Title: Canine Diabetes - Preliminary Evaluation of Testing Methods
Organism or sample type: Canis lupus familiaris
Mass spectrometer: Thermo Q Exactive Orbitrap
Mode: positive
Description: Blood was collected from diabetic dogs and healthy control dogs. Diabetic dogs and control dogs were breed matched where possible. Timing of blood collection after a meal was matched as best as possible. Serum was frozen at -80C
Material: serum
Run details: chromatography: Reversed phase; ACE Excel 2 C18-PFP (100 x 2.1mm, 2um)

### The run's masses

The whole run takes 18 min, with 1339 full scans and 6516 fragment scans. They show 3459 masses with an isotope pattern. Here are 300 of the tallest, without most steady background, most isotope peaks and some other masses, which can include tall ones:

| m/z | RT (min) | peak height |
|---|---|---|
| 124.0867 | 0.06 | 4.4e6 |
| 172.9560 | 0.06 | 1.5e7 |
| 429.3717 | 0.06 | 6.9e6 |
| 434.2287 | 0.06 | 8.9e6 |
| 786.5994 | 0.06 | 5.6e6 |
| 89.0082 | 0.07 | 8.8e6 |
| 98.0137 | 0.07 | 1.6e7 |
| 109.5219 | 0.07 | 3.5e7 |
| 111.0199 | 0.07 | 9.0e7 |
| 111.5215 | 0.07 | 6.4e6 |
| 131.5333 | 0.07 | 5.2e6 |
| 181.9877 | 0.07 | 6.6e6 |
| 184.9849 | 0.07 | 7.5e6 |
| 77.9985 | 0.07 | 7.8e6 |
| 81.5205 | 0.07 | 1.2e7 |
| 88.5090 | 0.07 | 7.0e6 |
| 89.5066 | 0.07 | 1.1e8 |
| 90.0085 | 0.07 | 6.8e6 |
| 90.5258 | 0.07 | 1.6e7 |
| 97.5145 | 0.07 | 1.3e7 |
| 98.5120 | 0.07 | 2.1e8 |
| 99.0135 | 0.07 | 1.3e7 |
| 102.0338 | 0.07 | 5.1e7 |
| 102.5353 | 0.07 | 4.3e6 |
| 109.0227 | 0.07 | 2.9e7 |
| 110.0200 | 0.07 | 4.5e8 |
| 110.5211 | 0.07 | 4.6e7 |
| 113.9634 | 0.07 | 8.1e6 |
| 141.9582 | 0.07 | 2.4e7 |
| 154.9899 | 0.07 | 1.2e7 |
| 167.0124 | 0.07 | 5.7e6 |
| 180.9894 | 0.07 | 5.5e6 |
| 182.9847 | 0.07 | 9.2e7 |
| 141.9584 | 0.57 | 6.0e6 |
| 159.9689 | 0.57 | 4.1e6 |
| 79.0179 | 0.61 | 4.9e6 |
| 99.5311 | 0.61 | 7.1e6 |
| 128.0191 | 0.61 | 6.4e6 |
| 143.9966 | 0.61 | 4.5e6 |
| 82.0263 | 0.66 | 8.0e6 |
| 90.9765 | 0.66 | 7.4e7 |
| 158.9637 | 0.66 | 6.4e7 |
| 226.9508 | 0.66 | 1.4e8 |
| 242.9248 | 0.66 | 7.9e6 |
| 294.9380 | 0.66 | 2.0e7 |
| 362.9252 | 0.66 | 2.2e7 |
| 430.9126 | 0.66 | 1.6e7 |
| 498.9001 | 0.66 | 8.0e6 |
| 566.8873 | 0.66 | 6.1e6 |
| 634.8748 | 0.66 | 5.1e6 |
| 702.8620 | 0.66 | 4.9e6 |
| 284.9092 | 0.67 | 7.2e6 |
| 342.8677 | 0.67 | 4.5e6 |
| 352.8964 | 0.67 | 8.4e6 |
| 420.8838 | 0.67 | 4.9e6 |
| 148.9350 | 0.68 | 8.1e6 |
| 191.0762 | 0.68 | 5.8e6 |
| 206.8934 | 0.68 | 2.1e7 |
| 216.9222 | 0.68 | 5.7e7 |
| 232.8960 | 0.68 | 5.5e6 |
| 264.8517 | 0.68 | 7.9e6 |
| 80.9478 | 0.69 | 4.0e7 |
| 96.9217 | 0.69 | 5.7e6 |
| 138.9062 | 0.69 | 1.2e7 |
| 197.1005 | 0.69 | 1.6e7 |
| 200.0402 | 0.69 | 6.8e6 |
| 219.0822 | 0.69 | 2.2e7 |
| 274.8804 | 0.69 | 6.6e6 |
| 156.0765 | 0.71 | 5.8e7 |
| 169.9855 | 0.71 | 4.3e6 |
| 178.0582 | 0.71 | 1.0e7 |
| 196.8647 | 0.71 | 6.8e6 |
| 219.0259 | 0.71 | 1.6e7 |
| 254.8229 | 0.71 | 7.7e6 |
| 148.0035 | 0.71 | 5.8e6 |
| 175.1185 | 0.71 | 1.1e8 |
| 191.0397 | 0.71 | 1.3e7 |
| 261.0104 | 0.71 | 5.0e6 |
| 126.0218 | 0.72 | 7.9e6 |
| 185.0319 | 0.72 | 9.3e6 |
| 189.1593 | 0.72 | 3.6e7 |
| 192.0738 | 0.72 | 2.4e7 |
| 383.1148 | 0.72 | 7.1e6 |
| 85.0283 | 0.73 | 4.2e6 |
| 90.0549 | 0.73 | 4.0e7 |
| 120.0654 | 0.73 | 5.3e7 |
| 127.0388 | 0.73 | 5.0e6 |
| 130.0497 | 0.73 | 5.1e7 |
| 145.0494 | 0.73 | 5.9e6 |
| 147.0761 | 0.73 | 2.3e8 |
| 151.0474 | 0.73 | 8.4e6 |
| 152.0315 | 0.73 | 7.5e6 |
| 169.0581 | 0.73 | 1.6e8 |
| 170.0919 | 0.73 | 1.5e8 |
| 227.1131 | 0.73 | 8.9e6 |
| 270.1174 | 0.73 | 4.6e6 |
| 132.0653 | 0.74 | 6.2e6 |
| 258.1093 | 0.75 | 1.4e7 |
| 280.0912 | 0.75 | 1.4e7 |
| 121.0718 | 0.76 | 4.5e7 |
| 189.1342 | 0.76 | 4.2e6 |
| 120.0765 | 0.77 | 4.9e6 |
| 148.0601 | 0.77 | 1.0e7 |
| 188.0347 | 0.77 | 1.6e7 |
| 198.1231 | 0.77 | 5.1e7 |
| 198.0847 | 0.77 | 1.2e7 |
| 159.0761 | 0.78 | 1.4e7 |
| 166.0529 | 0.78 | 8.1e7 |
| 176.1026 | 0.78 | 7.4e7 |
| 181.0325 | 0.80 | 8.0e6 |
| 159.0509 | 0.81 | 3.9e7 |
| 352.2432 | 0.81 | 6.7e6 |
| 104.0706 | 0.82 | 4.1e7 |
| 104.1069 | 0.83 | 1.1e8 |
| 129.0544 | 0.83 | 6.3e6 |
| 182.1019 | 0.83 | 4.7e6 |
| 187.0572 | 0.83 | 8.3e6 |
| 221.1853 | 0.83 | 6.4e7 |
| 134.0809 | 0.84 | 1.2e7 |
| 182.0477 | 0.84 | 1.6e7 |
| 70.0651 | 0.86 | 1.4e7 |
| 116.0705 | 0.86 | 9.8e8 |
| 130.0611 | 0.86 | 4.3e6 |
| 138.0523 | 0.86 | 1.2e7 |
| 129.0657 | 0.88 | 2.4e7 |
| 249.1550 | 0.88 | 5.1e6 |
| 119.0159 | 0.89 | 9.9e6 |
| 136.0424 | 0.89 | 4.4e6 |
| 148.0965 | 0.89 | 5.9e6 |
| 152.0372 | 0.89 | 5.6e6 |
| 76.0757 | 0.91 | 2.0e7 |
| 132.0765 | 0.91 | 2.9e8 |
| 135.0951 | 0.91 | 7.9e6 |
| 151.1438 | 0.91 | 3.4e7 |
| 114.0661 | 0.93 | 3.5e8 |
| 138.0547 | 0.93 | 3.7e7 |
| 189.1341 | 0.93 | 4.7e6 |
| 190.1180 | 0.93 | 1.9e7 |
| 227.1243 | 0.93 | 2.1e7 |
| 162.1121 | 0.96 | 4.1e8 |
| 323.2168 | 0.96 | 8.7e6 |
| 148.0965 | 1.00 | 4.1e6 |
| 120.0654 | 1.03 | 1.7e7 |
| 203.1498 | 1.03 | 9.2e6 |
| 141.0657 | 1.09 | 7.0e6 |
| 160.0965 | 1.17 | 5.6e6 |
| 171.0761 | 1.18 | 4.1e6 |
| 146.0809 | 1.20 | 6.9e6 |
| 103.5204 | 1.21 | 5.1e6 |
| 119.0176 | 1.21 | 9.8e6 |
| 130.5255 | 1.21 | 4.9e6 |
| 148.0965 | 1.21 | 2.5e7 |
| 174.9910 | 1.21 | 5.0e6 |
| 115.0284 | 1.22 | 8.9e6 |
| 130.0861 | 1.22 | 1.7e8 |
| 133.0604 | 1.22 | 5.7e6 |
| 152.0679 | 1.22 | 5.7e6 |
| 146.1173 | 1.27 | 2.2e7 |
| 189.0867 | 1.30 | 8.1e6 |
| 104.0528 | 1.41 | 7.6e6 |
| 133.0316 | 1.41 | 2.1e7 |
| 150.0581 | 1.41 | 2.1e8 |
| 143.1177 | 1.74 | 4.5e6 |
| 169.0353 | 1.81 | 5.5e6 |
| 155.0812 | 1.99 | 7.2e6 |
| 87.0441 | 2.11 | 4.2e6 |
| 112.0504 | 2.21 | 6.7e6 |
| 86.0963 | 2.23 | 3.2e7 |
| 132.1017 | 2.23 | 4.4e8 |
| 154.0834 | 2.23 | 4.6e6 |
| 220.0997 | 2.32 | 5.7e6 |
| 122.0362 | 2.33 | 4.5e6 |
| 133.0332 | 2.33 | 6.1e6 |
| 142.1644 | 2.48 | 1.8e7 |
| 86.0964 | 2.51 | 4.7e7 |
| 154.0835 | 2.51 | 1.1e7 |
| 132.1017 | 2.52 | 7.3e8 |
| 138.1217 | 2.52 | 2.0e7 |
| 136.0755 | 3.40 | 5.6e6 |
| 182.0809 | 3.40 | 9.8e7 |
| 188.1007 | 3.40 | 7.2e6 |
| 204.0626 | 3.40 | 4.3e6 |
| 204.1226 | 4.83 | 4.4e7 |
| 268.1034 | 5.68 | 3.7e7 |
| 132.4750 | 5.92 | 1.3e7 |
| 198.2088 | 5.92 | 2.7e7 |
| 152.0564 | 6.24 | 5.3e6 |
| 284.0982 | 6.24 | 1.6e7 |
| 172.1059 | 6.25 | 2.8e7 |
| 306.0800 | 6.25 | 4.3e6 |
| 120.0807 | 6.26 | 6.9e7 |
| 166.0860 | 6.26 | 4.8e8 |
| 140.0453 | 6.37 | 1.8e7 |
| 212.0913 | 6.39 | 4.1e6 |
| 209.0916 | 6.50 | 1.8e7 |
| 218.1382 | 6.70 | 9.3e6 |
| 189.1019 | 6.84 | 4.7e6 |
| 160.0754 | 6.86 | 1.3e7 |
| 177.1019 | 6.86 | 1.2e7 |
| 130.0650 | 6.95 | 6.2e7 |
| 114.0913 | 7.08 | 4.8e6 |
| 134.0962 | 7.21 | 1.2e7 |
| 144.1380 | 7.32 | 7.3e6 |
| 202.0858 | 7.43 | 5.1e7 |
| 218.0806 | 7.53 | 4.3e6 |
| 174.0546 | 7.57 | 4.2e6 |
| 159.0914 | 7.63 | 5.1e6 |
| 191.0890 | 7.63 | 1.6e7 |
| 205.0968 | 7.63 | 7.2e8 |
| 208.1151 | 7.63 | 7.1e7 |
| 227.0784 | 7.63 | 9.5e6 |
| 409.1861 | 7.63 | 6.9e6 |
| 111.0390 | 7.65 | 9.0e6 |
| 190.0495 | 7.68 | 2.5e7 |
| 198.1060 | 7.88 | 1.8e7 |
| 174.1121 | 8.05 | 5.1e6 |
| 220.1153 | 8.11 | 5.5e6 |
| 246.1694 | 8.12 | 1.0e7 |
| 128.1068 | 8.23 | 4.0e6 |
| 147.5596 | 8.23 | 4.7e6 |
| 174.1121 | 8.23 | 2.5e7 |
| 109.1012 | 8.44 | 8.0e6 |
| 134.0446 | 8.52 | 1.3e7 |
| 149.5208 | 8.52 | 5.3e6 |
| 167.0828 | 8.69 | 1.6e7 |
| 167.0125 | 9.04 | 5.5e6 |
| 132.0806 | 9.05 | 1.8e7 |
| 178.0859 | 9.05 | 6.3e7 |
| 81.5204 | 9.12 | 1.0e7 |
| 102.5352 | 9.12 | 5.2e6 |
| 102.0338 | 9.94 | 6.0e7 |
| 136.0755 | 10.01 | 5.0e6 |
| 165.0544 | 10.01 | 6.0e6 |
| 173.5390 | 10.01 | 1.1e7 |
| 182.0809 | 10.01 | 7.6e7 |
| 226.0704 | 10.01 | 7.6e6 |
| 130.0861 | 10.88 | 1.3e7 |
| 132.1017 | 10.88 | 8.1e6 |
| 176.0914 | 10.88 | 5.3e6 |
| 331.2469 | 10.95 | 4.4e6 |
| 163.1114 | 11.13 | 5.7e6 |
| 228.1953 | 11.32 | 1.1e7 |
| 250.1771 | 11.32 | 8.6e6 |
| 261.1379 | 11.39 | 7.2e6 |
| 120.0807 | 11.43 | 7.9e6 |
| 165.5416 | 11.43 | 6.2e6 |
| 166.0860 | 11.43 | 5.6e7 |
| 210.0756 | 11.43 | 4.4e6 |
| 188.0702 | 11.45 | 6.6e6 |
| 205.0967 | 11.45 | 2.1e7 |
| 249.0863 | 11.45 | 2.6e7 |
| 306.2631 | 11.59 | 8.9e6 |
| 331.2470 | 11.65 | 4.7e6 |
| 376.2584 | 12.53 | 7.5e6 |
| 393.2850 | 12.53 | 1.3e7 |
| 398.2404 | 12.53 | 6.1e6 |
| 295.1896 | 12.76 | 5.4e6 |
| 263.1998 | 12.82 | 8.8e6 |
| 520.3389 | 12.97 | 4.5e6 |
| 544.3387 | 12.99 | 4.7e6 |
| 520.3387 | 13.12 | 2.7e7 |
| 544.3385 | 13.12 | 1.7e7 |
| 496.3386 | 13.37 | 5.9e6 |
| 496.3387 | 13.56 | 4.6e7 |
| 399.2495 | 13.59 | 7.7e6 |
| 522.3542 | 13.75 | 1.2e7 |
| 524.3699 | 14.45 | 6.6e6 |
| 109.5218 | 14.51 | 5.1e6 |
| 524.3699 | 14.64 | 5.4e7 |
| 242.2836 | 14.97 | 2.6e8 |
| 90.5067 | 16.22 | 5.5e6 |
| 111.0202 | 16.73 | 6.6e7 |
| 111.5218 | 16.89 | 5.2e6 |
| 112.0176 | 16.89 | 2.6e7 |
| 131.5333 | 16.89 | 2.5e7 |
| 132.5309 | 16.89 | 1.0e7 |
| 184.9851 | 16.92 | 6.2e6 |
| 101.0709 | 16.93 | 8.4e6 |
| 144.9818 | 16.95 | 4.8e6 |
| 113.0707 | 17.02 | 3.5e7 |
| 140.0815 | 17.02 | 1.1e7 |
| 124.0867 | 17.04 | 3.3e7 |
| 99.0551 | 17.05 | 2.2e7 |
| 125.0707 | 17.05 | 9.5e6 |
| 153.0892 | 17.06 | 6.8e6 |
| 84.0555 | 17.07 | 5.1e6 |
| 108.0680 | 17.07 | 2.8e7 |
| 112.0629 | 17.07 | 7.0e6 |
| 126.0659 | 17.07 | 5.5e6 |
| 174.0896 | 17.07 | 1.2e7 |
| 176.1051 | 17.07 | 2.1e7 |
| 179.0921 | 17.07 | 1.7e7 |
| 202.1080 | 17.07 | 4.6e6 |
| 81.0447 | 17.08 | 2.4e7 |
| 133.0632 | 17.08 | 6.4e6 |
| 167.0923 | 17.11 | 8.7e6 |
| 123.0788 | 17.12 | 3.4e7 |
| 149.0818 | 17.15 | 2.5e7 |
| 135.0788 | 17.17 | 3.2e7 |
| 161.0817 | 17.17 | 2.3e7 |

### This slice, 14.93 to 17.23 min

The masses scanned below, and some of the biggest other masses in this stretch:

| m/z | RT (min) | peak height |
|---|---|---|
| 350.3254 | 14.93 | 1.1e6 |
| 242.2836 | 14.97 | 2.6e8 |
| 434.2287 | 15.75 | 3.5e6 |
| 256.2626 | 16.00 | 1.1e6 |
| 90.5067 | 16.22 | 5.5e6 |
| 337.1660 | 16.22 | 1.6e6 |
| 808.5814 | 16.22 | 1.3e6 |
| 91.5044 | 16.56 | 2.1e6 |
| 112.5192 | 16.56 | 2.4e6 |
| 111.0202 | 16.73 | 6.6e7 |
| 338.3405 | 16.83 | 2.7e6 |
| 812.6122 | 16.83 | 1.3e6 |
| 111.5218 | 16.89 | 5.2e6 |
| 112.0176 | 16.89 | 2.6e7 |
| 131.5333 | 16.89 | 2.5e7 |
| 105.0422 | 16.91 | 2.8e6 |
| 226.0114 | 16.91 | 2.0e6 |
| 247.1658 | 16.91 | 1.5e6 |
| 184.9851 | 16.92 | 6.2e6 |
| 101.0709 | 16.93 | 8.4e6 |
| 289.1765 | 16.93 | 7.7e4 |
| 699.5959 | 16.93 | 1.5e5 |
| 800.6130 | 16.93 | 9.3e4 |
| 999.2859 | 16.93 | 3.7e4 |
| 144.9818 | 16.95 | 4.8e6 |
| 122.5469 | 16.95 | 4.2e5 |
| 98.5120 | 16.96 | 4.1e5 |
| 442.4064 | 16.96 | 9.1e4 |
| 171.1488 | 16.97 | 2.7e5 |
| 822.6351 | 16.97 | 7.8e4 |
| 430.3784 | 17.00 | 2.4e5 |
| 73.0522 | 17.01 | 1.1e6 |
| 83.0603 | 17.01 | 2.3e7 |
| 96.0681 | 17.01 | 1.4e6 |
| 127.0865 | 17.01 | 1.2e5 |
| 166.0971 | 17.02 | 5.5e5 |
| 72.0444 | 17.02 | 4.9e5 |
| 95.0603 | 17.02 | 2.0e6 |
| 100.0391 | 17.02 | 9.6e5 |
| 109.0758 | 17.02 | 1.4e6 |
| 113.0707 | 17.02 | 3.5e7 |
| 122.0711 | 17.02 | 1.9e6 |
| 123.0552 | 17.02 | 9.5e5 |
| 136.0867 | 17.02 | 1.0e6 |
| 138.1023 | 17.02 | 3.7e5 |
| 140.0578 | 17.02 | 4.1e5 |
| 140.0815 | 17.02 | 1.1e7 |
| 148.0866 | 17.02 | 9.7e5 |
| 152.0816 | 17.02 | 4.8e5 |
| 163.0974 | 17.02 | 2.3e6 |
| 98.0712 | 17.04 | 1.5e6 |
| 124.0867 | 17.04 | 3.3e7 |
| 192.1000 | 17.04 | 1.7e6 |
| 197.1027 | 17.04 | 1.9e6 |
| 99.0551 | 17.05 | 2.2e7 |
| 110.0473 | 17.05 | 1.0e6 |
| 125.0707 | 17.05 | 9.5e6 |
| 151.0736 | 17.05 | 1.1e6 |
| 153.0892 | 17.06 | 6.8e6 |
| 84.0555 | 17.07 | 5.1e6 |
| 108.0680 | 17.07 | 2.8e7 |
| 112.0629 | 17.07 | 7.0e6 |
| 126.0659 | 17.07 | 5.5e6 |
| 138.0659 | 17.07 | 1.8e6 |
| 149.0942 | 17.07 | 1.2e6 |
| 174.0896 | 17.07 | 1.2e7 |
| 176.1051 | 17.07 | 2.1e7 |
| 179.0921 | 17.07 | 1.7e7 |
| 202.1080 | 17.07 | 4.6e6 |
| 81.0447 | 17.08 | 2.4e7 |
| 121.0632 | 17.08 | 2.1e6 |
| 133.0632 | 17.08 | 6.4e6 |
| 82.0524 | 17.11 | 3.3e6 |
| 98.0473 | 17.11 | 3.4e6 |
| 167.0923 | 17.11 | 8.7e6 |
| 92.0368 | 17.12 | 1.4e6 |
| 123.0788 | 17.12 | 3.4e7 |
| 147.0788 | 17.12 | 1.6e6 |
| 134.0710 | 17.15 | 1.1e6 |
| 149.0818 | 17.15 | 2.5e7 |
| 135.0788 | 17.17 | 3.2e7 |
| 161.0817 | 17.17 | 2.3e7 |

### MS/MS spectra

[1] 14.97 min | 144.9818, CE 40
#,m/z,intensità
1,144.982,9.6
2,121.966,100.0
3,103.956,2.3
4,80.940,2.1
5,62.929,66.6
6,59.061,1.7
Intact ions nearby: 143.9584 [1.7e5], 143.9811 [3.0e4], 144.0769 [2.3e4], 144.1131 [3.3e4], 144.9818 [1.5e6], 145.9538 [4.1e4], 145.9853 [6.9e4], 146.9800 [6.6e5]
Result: Likely inorganic or metal-containing ion.

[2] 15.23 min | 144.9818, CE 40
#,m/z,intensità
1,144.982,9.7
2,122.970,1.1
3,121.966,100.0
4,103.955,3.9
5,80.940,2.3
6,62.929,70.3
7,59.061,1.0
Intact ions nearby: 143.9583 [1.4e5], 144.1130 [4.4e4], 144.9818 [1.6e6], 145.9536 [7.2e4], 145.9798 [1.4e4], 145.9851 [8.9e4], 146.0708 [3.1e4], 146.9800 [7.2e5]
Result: Likely inorganic or metal-containing ion.

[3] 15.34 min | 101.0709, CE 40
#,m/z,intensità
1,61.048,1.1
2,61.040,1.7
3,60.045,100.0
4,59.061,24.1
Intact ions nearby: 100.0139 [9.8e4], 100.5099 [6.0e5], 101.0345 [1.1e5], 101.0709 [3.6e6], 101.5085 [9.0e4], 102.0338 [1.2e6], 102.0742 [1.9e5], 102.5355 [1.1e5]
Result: Ion formula C4H9N2O+; adduct and structure open.

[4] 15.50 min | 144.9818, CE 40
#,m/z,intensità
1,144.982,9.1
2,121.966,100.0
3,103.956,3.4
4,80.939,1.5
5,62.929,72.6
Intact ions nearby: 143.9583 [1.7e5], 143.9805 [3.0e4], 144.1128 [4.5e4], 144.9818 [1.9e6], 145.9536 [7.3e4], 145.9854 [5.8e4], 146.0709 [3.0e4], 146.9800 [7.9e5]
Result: Likely inorganic or metal-containing ion.

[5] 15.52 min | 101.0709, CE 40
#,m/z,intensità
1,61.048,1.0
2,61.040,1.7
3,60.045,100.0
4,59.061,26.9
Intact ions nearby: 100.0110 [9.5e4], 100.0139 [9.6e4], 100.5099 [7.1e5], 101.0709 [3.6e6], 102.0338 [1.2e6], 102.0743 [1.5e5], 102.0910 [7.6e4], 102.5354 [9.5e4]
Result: Ion formula C4H9N2O+; adduct and structure open.

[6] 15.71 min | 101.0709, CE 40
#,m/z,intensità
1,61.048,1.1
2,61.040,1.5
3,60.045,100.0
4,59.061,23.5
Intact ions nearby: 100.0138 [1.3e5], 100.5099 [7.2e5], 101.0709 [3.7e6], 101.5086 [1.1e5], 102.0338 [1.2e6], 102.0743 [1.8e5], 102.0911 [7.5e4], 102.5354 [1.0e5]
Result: Assigned ions: 60.045 C2H6NO+, 59.061 C2H7N2+. Ion formula C4H9N2O+; adduct and structure open.

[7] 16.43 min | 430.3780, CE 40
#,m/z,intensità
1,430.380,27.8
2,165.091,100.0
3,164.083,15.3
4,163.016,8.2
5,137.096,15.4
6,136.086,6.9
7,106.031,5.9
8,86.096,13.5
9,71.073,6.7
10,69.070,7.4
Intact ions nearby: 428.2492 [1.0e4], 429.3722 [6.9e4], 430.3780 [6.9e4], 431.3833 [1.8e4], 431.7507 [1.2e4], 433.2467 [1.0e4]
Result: No annotation.

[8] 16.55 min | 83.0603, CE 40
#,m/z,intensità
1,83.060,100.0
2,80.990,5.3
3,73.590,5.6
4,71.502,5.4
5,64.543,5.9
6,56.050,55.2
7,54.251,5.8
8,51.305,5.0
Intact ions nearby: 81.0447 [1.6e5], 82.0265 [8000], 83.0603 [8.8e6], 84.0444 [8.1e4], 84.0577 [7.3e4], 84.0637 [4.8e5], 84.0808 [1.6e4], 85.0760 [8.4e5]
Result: Losses from the precursor: HCN to 56.050. Ion C4H7N2+, likely [M+H]+ of C4H6N2; structure open. A better scan would help confirm this.
Structure candidates for C4H6N2 [M+H]+, most likely first: Fomepizole, Cc1cn[nH]c1 41%; 4-methylimidazole, Cc1cnc[nH]1 7%; 1-Methylimidazole, Cn1ccnc1 3%; none of these 49%

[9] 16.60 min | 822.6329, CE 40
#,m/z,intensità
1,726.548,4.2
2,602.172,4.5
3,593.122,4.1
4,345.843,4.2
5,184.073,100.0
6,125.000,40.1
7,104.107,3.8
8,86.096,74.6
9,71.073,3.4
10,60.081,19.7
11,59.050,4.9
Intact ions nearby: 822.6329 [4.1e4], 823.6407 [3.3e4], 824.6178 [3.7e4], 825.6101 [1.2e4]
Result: Fragment formulas: 184.073 C5H15NO4P+, 125.000 C2H6O4P+, 86.096 C5H12N+. [M+H]+ of PC O-40:5, C48H88NO7P (rule-based lipid annotation).

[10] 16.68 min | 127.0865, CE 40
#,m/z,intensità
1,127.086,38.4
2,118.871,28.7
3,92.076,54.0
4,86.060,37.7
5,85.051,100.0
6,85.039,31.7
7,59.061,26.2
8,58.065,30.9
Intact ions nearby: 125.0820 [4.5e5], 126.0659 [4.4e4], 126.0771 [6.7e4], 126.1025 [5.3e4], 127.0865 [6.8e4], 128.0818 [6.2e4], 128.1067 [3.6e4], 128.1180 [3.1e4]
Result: Losses from the precursor: C3H6 to 85.039. Assigned ions: 86.060 C4H8NO+, 85.039 C3H5N2O+, 58.065 C3H8N+. Best ion formula, uncertain: C6H11N2O+.

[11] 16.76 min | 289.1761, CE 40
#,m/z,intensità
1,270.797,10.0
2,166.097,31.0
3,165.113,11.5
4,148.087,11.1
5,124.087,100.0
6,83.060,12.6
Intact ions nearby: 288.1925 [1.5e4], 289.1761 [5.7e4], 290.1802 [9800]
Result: Fragments: 166.097 C8H12N3O+, 124.087 C6H10N3+. Ion C14H21N6O+, likely [M+H]+ of C14H20N6O; structure open.

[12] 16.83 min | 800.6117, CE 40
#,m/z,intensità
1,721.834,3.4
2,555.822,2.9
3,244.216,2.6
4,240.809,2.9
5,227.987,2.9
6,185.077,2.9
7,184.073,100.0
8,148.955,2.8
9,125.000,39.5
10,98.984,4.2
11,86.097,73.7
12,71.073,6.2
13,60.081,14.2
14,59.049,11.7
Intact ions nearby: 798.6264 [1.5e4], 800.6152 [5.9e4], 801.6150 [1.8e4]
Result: Assigned ions: 184.073 C5H15NO4P+, 86.097 C5H12N+. Ion formula C45H87NO8P+; adduct and structure open. Class: Glycerophospholipids.

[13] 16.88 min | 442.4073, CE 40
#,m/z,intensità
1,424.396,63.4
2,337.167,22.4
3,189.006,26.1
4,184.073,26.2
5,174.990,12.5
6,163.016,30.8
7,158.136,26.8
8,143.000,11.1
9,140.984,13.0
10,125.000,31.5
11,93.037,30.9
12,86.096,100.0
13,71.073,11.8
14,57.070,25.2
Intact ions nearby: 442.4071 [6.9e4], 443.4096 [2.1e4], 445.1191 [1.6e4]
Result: No confident match or formula.

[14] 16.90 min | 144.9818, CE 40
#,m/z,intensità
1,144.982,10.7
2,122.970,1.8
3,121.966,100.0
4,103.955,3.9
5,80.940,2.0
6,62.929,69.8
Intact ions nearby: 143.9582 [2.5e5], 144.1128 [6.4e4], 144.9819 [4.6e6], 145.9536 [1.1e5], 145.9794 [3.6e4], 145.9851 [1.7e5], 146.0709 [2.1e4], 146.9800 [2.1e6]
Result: Likely inorganic or metal-containing ion.

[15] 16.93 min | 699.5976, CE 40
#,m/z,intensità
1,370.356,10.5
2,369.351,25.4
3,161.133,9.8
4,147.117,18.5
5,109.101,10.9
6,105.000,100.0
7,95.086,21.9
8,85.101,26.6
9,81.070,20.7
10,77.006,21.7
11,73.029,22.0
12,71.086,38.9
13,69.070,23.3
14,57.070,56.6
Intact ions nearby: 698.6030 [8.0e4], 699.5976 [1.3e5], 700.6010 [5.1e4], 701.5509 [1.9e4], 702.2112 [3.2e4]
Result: Unknown.

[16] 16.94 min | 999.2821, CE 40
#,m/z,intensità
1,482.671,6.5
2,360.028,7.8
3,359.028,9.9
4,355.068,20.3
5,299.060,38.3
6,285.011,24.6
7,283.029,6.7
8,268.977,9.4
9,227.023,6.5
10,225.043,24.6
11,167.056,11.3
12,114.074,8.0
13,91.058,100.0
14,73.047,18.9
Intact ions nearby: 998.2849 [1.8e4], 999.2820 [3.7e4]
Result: Likely siloxane background ion.

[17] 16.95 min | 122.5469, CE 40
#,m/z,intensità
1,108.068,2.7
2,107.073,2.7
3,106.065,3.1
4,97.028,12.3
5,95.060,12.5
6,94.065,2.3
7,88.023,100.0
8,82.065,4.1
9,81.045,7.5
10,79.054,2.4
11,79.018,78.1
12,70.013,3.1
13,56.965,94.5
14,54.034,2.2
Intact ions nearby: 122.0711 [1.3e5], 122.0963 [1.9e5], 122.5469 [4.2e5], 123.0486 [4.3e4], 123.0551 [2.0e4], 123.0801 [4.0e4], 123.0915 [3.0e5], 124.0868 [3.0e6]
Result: Unknown. The spectrum may be mixed.

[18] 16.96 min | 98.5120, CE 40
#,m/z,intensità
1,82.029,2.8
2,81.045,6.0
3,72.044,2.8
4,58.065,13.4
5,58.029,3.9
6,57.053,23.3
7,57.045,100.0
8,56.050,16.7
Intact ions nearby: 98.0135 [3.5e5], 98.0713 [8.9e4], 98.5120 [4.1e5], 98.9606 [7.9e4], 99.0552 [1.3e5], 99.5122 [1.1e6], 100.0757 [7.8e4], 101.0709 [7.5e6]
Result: Not annotated. The spectrum may be mixed.

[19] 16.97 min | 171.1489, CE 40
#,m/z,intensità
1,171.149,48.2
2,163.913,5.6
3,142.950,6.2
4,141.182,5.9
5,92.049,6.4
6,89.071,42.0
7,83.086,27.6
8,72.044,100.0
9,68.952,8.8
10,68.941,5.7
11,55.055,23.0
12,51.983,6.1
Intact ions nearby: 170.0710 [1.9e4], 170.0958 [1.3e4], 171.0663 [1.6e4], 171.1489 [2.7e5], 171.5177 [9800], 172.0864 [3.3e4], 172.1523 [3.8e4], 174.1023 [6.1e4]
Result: Peaks explained: 89.071 C3H9N2O+, 83.086 C6H11+, 72.044 C3H6NO+. Ion C9H19N2O+, likely [M+H]+ of C9H18N2O; structure open.
Structure candidates for C9H18N2O [M+H]+, most likely first: 3-Cyclohexyl-1,1-dimethylurea, CN(C)C(=O)NC1CCCCC1 27%; none of these 73%

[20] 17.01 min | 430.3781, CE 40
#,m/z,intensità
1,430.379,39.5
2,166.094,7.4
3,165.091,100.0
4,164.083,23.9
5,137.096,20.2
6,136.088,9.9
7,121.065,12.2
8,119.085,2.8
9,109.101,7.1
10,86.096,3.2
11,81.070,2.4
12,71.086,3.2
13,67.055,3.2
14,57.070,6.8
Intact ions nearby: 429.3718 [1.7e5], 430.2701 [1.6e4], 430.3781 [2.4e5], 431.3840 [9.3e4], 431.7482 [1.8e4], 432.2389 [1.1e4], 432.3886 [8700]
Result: Unassigned.

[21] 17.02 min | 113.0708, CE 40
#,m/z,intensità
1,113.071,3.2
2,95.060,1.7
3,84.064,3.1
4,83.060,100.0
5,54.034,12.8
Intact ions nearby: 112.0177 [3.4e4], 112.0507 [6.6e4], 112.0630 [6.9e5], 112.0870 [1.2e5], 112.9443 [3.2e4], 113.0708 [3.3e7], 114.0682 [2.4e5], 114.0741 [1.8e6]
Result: Ion formula C5H9N2O+; adduct and structure open.
Structure candidates for C5H8N2O [M+H]+, most likely first: 2H-pyrimidin-1-ylmethanol, OCN1C=CC=NC1 24%; N#CCCN1COC1 (in silico) 3%; none of these 73%

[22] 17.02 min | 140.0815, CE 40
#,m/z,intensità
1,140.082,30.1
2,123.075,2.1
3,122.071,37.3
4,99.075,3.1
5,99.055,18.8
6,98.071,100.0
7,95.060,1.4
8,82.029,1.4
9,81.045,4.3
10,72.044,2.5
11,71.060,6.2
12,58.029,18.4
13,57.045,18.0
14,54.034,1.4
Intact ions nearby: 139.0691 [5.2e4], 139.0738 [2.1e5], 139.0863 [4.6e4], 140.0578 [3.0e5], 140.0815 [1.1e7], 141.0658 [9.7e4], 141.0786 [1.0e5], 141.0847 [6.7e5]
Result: Ion C6H10N3O+, likely [M+H]+ of C6H9N3O; structure open. Class: Organonitrogen compounds.
Structure candidates for C6H9N3O [M+H]+, most likely first: N-(1-methylpyrazol-4-yl)acetamide, CC(=O)Nc1cnn(C)c1 7%; N-(2-methyl-1H-imidazol-5-yl)acetamide, CC(=O)Nc1cnc(C)[nH]1 6%; none of these 87%

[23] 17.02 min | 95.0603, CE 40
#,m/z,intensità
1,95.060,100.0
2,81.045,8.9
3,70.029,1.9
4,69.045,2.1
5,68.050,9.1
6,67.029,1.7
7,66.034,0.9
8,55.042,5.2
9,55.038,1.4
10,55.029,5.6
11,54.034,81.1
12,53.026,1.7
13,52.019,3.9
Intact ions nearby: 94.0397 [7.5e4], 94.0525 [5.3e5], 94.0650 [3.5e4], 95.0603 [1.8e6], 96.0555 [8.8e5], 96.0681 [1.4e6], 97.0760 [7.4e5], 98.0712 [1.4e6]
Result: Fragment formulas: 81.045 C4H5N2+, 68.050 C4H6N+, 54.034 C3H4N+. Ion formula C5H7N2+; adduct and structure open.

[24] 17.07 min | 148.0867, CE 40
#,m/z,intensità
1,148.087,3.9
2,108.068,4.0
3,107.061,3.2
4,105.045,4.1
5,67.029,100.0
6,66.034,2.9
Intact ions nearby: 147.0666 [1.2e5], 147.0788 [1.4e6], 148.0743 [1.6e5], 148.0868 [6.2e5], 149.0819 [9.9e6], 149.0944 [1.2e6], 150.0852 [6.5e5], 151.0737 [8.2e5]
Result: Ion formula C8H10N3+; adduct and structure open.

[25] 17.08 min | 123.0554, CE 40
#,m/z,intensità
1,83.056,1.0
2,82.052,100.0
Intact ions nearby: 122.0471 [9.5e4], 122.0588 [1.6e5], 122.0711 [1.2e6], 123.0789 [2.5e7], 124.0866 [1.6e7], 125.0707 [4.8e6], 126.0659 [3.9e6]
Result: Ion C6H7N2O+, likely [M+H]+ of C6H6N2O; structure open. A better scan would help confirm this. The spectrum may be mixed.
Structure candidates for C6H6N2O [M+H]+, most likely first: 2-Acetylpyrazine, CC(=O)c1cnccn1 20%; 3H-pyrrolo[1,2-a]imidazol-5-ol, Oc1ccc2n1CC=N2 3%; none of these 77%

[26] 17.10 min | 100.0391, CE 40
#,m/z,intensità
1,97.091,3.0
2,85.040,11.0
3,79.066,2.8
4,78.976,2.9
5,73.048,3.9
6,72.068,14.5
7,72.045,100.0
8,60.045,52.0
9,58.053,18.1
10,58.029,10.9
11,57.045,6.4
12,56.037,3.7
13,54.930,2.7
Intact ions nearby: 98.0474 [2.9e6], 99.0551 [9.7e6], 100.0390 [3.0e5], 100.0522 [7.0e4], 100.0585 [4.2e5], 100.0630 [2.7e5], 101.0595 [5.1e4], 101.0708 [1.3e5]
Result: Losses from the precursor: CO to 72.045. Assigned product ions: 72.045 C3H6NO+, 58.029 C2H4NO+. Ion C4H6NO2+, likely [M+H]+ of C4H5NO2; structure open. The spectrum may be mixed.

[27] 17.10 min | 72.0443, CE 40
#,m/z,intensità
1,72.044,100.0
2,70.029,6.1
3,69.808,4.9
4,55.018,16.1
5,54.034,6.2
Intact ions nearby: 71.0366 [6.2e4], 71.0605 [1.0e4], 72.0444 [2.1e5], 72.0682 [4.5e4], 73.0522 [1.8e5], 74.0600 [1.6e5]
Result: Losses from the precursor: NH3 to 55.018, H2O to 54.034. Ion formula C3H6NO+; adduct and structure open.
Structure candidates for C3H5NO [M+H]+, most likely first: Acrylamide, C=CC(N)=O 14%; none of these 86%

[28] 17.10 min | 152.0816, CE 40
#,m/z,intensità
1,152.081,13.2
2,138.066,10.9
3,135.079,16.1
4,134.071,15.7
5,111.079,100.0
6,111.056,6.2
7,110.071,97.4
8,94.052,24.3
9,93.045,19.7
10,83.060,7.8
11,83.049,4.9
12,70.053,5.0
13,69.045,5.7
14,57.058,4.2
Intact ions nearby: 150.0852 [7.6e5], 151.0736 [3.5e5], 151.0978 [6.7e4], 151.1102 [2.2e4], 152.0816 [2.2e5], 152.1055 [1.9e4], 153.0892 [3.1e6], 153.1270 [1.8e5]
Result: Best ion formula, uncertain: C7H10N3O+.

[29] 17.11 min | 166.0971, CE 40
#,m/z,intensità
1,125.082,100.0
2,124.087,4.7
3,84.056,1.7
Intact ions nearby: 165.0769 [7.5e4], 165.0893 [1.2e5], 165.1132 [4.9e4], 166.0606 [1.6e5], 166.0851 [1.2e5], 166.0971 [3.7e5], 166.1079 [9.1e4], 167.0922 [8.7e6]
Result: Ion formula C8H12N3O+; adduct and structure open. This ion alone may not settle the call. Some main peaks are unassigned, so the spectrum may be mixed.

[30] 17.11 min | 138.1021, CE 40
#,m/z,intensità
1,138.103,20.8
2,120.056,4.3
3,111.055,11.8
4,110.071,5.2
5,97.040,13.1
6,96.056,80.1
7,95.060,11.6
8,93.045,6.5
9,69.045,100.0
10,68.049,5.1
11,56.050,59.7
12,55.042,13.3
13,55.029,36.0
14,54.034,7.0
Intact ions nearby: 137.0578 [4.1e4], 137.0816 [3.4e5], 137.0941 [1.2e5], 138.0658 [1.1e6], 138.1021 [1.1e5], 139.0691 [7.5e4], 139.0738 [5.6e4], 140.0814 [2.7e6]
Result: Assigned ions: 96.056 C4H6N3+, 69.045 C3H5N2+, 56.050 C3H6N+. Ion formula C7H12N3+; adduct and structure open.

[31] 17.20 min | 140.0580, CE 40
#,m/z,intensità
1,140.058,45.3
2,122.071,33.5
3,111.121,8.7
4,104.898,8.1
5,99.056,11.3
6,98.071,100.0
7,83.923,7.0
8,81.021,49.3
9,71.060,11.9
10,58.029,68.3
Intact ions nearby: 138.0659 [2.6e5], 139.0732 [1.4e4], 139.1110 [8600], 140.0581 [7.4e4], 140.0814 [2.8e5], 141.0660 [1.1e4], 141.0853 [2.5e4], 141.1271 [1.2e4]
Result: No annotation. The spectrum may be mixed.

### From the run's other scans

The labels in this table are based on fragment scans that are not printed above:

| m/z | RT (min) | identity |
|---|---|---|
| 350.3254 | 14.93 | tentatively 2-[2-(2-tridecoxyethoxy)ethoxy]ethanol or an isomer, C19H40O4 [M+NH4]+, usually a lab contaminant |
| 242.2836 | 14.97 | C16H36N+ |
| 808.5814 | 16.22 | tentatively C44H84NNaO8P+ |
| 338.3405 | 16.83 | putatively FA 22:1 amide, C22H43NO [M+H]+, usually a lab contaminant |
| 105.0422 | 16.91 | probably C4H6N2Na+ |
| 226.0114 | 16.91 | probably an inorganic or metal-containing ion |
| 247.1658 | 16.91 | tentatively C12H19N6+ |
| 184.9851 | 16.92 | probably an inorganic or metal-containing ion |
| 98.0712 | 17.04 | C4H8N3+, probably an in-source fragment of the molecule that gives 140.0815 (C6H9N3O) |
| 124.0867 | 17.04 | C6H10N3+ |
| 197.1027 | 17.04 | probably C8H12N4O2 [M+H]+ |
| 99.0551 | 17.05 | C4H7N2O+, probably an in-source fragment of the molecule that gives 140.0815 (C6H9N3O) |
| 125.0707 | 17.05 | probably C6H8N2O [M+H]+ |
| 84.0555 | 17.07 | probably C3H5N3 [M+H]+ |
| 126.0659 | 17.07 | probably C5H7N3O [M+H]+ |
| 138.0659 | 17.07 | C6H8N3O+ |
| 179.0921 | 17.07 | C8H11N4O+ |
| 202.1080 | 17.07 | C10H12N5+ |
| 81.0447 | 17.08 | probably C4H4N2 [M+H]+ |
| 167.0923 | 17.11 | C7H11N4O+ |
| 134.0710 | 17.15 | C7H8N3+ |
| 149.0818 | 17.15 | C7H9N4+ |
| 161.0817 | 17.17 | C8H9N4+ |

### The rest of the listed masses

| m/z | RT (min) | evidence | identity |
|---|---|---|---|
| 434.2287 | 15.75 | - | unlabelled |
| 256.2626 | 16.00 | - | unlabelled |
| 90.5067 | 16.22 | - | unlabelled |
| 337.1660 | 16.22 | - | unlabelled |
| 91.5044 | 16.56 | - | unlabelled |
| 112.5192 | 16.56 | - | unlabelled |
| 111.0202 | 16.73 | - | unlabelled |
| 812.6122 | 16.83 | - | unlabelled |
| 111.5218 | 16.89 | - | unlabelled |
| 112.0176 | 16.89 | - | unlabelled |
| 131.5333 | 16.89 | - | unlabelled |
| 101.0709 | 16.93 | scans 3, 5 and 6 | C4H9N2O+ |
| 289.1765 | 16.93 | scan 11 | probably C14H20N6O [M+H]+ |
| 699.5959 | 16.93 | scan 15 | unlabelled |
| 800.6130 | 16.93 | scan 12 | C45H87NO8P+ |
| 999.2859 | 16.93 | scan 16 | probably a siloxane background ion |
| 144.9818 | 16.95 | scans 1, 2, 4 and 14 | probably an inorganic or metal-containing ion |
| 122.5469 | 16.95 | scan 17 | unlabelled |
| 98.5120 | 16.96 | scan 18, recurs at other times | unlabelled (perhaps background, or a peak's tail) |
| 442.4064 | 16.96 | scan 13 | unlabelled |
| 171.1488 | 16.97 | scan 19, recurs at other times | probably C9H18N2O [M+H]+ (perhaps background, or a peak's tail) |
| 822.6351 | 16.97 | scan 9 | PC O-40:5, C48H88NO7P [M+H]+ |
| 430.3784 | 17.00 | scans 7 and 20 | unlabelled |
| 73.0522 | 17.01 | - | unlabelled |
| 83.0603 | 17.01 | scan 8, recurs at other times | probably C4H6N2 [M+H]+ (perhaps background, or a peak's tail) |
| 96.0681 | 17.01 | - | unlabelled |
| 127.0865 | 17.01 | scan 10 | tentatively C6H11N2O+ |
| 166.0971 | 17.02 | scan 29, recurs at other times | probably C8H12N3O+ (the spectrum may be mixed) (perhaps background, or a peak's tail) |
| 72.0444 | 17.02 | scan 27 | C3H6NO+ |
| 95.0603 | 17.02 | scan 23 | C5H7N2+ |
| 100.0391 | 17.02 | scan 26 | probably C4H5NO2 [M+H]+ (the spectrum may be mixed) |
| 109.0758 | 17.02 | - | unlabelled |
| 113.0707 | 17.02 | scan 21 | C5H9N2O+ |
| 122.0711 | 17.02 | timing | probably [M+H-H2O]+ of the molecule that gives 140.0815 (C6H9N3O) |
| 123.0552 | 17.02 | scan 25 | probably C6H6N2O [M+H]+ (the spectrum may be mixed) |
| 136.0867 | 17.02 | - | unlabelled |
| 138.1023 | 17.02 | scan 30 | C7H12N3+ |
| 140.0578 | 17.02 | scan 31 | unlabelled |
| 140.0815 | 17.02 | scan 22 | probably C6H9N3O [M+H]+ |
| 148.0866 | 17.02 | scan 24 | C8H10N3+ |
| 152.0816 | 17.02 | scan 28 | tentatively C7H10N3O+ |
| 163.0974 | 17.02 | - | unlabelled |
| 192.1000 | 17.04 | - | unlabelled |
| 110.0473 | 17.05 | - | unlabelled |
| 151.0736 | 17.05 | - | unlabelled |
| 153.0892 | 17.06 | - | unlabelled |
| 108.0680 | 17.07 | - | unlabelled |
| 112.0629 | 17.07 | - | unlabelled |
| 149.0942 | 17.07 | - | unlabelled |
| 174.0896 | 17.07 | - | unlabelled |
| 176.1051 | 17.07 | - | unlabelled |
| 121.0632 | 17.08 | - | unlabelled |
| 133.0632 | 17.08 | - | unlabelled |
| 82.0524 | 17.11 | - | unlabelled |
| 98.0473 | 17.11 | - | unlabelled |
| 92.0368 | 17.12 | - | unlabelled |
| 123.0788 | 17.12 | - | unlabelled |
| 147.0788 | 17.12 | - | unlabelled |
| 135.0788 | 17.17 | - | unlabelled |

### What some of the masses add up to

- At 17.02 min, 4 masses probably come from one molecule, C6H9N3O: 140.0815 [M+H]+, 122.0711 [M+H-H2O]+, 98.0712 fragment and 99.0551 fragment.